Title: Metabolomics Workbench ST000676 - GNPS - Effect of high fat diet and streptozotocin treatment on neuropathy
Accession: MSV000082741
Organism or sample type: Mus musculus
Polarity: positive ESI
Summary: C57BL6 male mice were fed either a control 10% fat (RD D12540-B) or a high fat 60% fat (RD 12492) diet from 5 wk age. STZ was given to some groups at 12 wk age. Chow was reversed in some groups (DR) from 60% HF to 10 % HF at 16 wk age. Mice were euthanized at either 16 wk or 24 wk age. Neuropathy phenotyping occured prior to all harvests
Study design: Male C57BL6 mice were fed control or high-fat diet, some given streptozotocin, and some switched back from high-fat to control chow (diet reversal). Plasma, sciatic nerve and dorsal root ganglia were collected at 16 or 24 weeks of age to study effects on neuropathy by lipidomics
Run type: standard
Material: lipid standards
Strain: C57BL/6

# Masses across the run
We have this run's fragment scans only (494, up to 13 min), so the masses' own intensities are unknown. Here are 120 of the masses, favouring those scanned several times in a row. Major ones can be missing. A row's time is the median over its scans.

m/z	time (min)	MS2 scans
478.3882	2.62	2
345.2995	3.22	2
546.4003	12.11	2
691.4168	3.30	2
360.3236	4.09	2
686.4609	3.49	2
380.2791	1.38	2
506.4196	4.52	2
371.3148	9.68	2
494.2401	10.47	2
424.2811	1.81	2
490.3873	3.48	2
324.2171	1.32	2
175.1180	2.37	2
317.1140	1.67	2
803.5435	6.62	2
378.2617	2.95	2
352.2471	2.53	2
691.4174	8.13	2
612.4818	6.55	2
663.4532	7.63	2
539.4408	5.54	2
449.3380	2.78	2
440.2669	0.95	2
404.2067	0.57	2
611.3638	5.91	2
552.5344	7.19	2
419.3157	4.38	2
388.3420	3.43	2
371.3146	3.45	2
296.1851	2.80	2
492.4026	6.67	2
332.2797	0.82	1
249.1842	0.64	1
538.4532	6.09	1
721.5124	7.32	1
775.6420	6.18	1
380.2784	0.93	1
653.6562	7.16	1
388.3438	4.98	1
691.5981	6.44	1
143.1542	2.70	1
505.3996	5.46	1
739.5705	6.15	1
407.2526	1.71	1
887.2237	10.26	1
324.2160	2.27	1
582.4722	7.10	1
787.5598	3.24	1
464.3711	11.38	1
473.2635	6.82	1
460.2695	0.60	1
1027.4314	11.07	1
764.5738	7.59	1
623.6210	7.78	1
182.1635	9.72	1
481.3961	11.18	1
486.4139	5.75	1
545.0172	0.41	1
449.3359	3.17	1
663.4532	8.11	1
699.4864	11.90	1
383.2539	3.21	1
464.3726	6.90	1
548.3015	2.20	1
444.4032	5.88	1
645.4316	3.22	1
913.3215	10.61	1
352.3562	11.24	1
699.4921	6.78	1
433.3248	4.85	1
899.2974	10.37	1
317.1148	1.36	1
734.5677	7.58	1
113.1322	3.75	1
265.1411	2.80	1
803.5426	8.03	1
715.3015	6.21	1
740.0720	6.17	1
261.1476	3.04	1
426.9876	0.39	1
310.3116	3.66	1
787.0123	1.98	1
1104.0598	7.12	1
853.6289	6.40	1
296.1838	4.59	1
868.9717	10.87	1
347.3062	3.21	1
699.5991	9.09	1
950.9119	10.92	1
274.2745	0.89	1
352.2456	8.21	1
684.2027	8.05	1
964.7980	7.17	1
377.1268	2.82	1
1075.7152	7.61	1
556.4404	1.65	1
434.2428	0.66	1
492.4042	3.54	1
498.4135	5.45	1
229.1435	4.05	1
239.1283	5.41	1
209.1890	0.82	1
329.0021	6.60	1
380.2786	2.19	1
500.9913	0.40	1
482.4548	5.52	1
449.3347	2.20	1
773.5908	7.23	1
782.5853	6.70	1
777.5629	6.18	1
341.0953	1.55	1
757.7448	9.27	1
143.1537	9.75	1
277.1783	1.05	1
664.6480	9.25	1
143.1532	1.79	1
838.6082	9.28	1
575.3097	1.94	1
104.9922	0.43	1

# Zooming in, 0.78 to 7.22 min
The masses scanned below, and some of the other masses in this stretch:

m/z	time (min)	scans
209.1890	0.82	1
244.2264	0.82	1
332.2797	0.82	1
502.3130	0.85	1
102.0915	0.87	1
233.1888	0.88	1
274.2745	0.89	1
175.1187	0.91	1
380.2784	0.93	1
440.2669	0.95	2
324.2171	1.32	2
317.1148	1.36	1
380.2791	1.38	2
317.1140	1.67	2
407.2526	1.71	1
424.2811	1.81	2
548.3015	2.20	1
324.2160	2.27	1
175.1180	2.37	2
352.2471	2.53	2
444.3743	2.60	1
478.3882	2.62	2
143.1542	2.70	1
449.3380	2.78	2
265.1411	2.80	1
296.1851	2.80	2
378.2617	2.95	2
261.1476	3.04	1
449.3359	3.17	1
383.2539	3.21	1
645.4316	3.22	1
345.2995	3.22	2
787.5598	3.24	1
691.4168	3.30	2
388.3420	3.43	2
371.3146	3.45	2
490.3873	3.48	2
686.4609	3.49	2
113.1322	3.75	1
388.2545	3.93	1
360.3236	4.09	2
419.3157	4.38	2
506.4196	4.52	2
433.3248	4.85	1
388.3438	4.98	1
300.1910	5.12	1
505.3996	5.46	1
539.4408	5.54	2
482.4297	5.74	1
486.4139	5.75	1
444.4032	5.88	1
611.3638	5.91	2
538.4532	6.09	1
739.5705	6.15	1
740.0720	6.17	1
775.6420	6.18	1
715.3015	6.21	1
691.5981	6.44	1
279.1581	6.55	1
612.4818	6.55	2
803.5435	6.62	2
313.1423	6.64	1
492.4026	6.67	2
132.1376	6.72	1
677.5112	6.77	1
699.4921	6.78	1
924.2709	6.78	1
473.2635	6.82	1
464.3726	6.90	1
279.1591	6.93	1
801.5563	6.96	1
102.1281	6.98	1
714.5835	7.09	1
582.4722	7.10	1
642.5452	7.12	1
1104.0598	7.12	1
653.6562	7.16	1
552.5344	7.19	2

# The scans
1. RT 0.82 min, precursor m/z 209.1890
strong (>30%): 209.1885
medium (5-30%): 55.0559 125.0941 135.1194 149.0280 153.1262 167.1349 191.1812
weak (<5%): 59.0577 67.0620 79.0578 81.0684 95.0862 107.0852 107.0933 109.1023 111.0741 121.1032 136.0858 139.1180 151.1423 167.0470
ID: The ion is C14H25O+. A better scan would help confirm this.

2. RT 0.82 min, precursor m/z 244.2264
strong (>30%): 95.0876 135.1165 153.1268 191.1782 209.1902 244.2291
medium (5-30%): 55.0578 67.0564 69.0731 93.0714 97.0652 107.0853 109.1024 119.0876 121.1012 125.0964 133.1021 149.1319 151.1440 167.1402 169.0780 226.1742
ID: Tentative composition C14H30NO2+. This ion alone may not settle the call.

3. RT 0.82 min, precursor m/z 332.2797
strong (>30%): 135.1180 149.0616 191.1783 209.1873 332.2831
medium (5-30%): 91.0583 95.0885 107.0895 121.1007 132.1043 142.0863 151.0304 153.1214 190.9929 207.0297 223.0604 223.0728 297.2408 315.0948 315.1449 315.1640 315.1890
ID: Tentative composition C18H38NO4+. A better scan would help confirm this. Much of the strong signal is not assigned to this ion.

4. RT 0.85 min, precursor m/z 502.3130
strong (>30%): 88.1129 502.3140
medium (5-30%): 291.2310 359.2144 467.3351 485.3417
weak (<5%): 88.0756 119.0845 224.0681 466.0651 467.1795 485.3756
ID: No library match. No formula scored well. Low-mass fragments fit 119.0845 C9H11+, 88.0756 C4H10NO+.

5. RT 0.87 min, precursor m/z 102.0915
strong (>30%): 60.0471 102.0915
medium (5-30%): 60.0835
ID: Tentative composition C5H12NO+.

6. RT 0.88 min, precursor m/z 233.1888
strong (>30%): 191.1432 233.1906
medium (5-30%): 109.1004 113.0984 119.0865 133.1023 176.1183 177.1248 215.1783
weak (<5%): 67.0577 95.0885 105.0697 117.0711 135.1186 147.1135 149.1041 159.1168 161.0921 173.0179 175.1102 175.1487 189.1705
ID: C16H25O+; most likely C16H24O as [M+H]+. No structure assigned. A better scan would help confirm this.

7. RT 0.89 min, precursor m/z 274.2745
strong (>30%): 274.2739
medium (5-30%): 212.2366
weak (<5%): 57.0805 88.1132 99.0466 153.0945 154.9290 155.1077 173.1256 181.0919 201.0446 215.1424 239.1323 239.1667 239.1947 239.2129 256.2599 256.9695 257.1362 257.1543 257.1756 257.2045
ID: The ion is C16H36NO2+.

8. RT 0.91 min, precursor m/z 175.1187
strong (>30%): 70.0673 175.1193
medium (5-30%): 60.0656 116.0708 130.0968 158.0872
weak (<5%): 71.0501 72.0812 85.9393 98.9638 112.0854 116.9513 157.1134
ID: The ion is C6H15N4O2+. A better scan would help confirm this.

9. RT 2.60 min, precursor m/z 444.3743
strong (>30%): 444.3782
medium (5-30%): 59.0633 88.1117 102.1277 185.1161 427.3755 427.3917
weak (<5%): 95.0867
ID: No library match. No formula scored well. Low-mass fragments fit 102.1277 C6H16N+, 88.1117 C5H14N+.

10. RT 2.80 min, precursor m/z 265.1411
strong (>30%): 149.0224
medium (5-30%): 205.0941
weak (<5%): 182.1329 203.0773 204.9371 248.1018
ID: Tentatively CCCCOC(=O)c1ccccc1C(=O)OCCC or a related isomer (C15H20O4, [M+H]+). Likely class: Benzene and substituted derivatives.
Ranked candidates for C15H20O4 [M+H]+: CCCCOC(=O)c1ccccc1C(=O)OCCC (0.25) | not listed (0.75)

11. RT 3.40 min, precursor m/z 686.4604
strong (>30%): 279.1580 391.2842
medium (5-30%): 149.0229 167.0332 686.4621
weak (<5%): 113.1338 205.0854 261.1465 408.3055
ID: The ion is C40H64NO8+. This ion alone may not settle the call.

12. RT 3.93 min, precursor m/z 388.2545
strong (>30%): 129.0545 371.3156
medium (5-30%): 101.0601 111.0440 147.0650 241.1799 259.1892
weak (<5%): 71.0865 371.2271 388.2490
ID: Tentative composition C16H38NO9+.

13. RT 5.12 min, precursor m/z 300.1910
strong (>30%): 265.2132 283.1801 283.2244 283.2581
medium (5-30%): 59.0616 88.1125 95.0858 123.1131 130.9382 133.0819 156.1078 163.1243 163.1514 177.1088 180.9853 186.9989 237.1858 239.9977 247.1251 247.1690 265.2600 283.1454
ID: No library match. No formula scored well. Low-mass fragments fit 95.0858 C7H11+, 88.1125 C5H14N+.

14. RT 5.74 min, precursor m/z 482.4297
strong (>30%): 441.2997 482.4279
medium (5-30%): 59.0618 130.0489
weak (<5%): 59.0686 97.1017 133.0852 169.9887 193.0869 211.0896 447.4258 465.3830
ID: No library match. No formula scored well. Low-mass fragments fit 130.0489 C5H8NO3+, 97.1017 C7H13+.

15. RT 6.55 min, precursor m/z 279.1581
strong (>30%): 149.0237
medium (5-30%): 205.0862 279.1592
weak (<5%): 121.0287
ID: C16H23O4+; most likely C16H22O4 as [M+H]+. No structure assigned. Likely class: Benzene and substituted derivatives.
Ranked candidates for C16H22O4 [M+H]+: Dibutyl phthalate, CCCCOC(=O)c1ccccc1C(=O)OCCCC (0.38) | Diisobutyl phthalate, CC(C)COC(=O)c1ccccc1C(=O)OCC(C)C (0.08) | Octyl hydrogen phthalate, CCCCCCCCOC(=O)c1ccccc1C(=O)O (0.05) | 1-O-ethyl 2-O-(2-ethylbutyl) benzene-1,2-dicarboxylate, CCOC(=O)c1ccccc1C(=O)OCC(CC)CC (in silico) (0.03) | not listed (0.46)

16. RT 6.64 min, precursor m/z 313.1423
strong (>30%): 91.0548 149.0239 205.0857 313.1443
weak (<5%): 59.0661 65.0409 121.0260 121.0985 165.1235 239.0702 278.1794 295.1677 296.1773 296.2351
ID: Likely Benzyl butyl phthalate, CCCCOC(=O)c1ccccc1C(=O)OCc1ccccc1 or a close isomer (C19H20O4, [M+H]+). Likely class: Benzene and substituted derivatives.
Ranked candidates for C19H20O4 [M+H]+: Benzyl butyl phthalate, CCCCOC(=O)c1ccccc1C(=O)OCc1ccccc1 (0.45) | not listed (0.55)

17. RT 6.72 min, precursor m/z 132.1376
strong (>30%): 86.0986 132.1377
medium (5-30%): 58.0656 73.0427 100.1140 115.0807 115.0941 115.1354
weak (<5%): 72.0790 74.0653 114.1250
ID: Tentative composition C7H18NO+. The call may need more than this one scan.

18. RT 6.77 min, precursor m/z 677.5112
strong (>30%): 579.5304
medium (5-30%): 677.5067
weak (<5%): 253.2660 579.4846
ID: Tentative composition C37H74O8P+. This ion alone may not settle the call.

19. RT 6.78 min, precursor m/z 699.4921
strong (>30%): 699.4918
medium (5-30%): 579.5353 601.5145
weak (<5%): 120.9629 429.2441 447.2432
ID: C37H73NaO8P+; most likely C37H73O8P as [M+Na]+. No structure assigned. Likely class: Glycerophospholipids. A better scan would help confirm this.

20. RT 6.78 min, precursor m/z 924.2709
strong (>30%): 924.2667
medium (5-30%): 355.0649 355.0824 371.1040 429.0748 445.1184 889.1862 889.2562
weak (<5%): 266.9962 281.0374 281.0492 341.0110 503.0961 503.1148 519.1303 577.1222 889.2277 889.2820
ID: Likely siloxane background ion. A better scan would help confirm this.

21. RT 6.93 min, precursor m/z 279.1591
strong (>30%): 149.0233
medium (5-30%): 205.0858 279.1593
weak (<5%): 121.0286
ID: C16H23O4+; most likely C16H22O4 as [M+H]+. No structure assigned. Likely class: Benzene and substituted derivatives.
Ranked candidates for C16H22O4 [M+H]+: Dibutyl phthalate, CCCCOC(=O)c1ccccc1C(=O)OCCCC (0.38) | Diisobutyl phthalate, CC(C)COC(=O)c1ccccc1C(=O)OCC(C)C (0.08) | Octyl hydrogen phthalate, CCCCCCCCOC(=O)c1ccccc1C(=O)O (0.06) | Butyl isobutyl phthalate, CCCCOC(=O)c1ccccc1C(=O)OCC(C)C (0.04) | not listed (0.44)

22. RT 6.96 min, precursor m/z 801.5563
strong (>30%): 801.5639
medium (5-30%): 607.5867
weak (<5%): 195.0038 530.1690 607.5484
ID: Tentative composition C42H83NaO10P+. This ion alone may not settle the call.

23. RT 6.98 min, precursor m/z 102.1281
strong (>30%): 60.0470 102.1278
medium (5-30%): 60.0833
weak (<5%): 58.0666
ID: Tentative composition C6H16N+.

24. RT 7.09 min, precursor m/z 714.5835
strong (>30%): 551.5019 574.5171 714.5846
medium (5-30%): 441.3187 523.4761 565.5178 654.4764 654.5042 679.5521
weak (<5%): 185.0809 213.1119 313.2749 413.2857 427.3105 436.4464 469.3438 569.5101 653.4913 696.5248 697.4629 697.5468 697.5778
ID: C41H80NO8+; most likely C41H76O8 as [M+NH4]+. No structure assigned.

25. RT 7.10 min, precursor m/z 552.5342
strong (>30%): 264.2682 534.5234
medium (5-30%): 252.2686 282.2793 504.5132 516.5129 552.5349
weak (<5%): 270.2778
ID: [M+H]+ of Cer 18:1;O2/17:0, C35H69NO3 (rule-based lipid annotation). Double-bond positions are not determined.

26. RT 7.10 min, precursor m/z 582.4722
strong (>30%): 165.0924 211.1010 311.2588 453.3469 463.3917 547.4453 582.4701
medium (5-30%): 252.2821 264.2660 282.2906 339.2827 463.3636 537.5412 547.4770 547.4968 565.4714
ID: Tentative composition C34H64NO6+.

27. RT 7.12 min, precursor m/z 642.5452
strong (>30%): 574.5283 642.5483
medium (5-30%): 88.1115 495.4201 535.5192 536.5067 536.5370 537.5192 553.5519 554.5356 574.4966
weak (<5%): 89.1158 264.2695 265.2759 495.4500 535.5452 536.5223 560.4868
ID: Likely inorganic or metal-containing ion.

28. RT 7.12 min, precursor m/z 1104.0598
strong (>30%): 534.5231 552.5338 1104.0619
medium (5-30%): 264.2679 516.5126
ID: Elutes with scan 25, and the two masses fit one molecule, C35H69NO3, as [M+H]+ there and [2M+H]+ here. So this ion is probably C70H139N2O6+.

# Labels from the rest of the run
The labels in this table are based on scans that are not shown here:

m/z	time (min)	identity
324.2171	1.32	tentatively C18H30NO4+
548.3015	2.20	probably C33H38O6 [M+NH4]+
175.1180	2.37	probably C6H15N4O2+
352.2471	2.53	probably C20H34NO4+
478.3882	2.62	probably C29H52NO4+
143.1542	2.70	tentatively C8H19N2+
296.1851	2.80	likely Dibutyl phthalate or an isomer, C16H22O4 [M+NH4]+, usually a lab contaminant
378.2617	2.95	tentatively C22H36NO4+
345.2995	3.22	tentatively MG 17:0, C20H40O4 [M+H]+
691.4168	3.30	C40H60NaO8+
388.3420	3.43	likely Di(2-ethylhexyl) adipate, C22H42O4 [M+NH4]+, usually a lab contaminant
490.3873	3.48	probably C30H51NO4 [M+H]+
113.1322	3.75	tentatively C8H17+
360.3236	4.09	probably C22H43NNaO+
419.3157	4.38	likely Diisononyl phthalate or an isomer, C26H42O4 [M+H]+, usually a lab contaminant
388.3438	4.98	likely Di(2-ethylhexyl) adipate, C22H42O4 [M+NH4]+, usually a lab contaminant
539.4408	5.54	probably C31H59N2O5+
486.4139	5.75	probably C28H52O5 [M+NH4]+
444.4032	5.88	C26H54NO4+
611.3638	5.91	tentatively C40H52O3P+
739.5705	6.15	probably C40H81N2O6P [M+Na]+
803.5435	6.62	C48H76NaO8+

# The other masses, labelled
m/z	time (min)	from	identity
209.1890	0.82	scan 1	probably C14H25O+
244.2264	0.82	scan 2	tentatively C14H30NO2+
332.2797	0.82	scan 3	tentatively C18H38NO4+ (the spectrum may be mixed)
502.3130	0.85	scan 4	unlabelled
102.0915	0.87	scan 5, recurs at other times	tentatively C5H12NO+ (perhaps background, or a peak's tail)
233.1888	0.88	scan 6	probably C16H24O [M+H]+
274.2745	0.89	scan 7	probably C16H36NO2+
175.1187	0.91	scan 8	probably C6H15N4O2+
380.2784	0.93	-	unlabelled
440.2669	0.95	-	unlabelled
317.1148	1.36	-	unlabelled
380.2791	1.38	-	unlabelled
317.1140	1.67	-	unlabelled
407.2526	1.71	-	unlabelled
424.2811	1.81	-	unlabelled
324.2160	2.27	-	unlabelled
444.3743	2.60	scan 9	unlabelled
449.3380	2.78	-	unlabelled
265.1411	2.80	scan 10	tentatively CCCCOC(=O)c1ccccc1C(=O)OCCC or an isomer, C15H20O4 [M+H]+, usually a lab contaminant
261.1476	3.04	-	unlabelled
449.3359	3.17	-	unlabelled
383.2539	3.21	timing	probably [M+K]+ of the molecule that gives 345.2995 (tentatively MG 17:0)
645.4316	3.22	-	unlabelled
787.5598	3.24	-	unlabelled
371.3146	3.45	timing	probably [M+H]+ of the molecule that gives 388.3420 (likely Di(2-ethylhexyl) adipate), usually a lab contaminant
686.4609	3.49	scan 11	probably C40H64NO8+
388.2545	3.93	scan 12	tentatively C16H38NO9+
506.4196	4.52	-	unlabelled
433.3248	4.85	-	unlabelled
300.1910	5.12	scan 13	unlabelled
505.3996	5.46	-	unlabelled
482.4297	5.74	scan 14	unlabelled
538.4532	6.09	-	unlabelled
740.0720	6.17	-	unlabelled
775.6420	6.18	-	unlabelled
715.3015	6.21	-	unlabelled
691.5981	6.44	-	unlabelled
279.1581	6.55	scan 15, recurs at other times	probably C16H22O4 [M+H]+ (perhaps background, or a peak's tail)
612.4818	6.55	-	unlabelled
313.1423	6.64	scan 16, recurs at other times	likely Benzyl butyl phthalate or an isomer, C19H20O4 [M+H]+, usually a lab contaminant (perhaps background, or a peak's tail)
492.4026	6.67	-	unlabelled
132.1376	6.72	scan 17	tentatively C7H18NO+
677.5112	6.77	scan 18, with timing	probably [M+H]+ of the molecule that gives 699.4921 (C37H73O8P)
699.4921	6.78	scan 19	probably C37H73O8P [M+Na]+
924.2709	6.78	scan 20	probably a siloxane background ion
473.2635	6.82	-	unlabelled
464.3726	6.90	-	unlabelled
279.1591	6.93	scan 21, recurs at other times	probably C16H22O4 [M+H]+ (perhaps background, or a peak's tail)
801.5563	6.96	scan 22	tentatively C42H83NaO10P+
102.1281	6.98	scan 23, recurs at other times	tentatively C6H16N+ (perhaps background, or a peak's tail)
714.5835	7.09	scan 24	probably C41H76O8 [M+NH4]+
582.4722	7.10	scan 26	tentatively C34H64NO6+
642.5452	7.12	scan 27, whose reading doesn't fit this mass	unlabelled
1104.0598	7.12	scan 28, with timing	probably [2M+H]+ of the molecule that gives 552.5344 (Cer 18:1;O2/17:0)
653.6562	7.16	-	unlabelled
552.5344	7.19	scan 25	Cer 18:1;O2/17:0, C35H69NO3 [M+H]+

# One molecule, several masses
- At 3.22 min, 2 masses probably come from one molecule, tentatively MG 17:0 (C20H40O4): 345.2995 [M+H]+ and 383.2539 [M+K]+.
- At 3.43 min, 2 masses probably come from one molecule, likely Di(2-ethylhexyl) adipate (C22H42O4), usually a lab contaminant: 388.3420 [M+NH4]+ and 371.3146 [M+H]+.
- At 6.78 min, 2 masses probably come from one molecule, C37H73O8P: 699.4921 [M+Na]+ and 677.5112 [M+H]+.
- At 7.19 min, 2 masses probably come from one molecule, Cer 18:1;O2/17:0 (C35H69NO3): 552.5344 [M+H]+ and 1104.0598 [2M+H]+.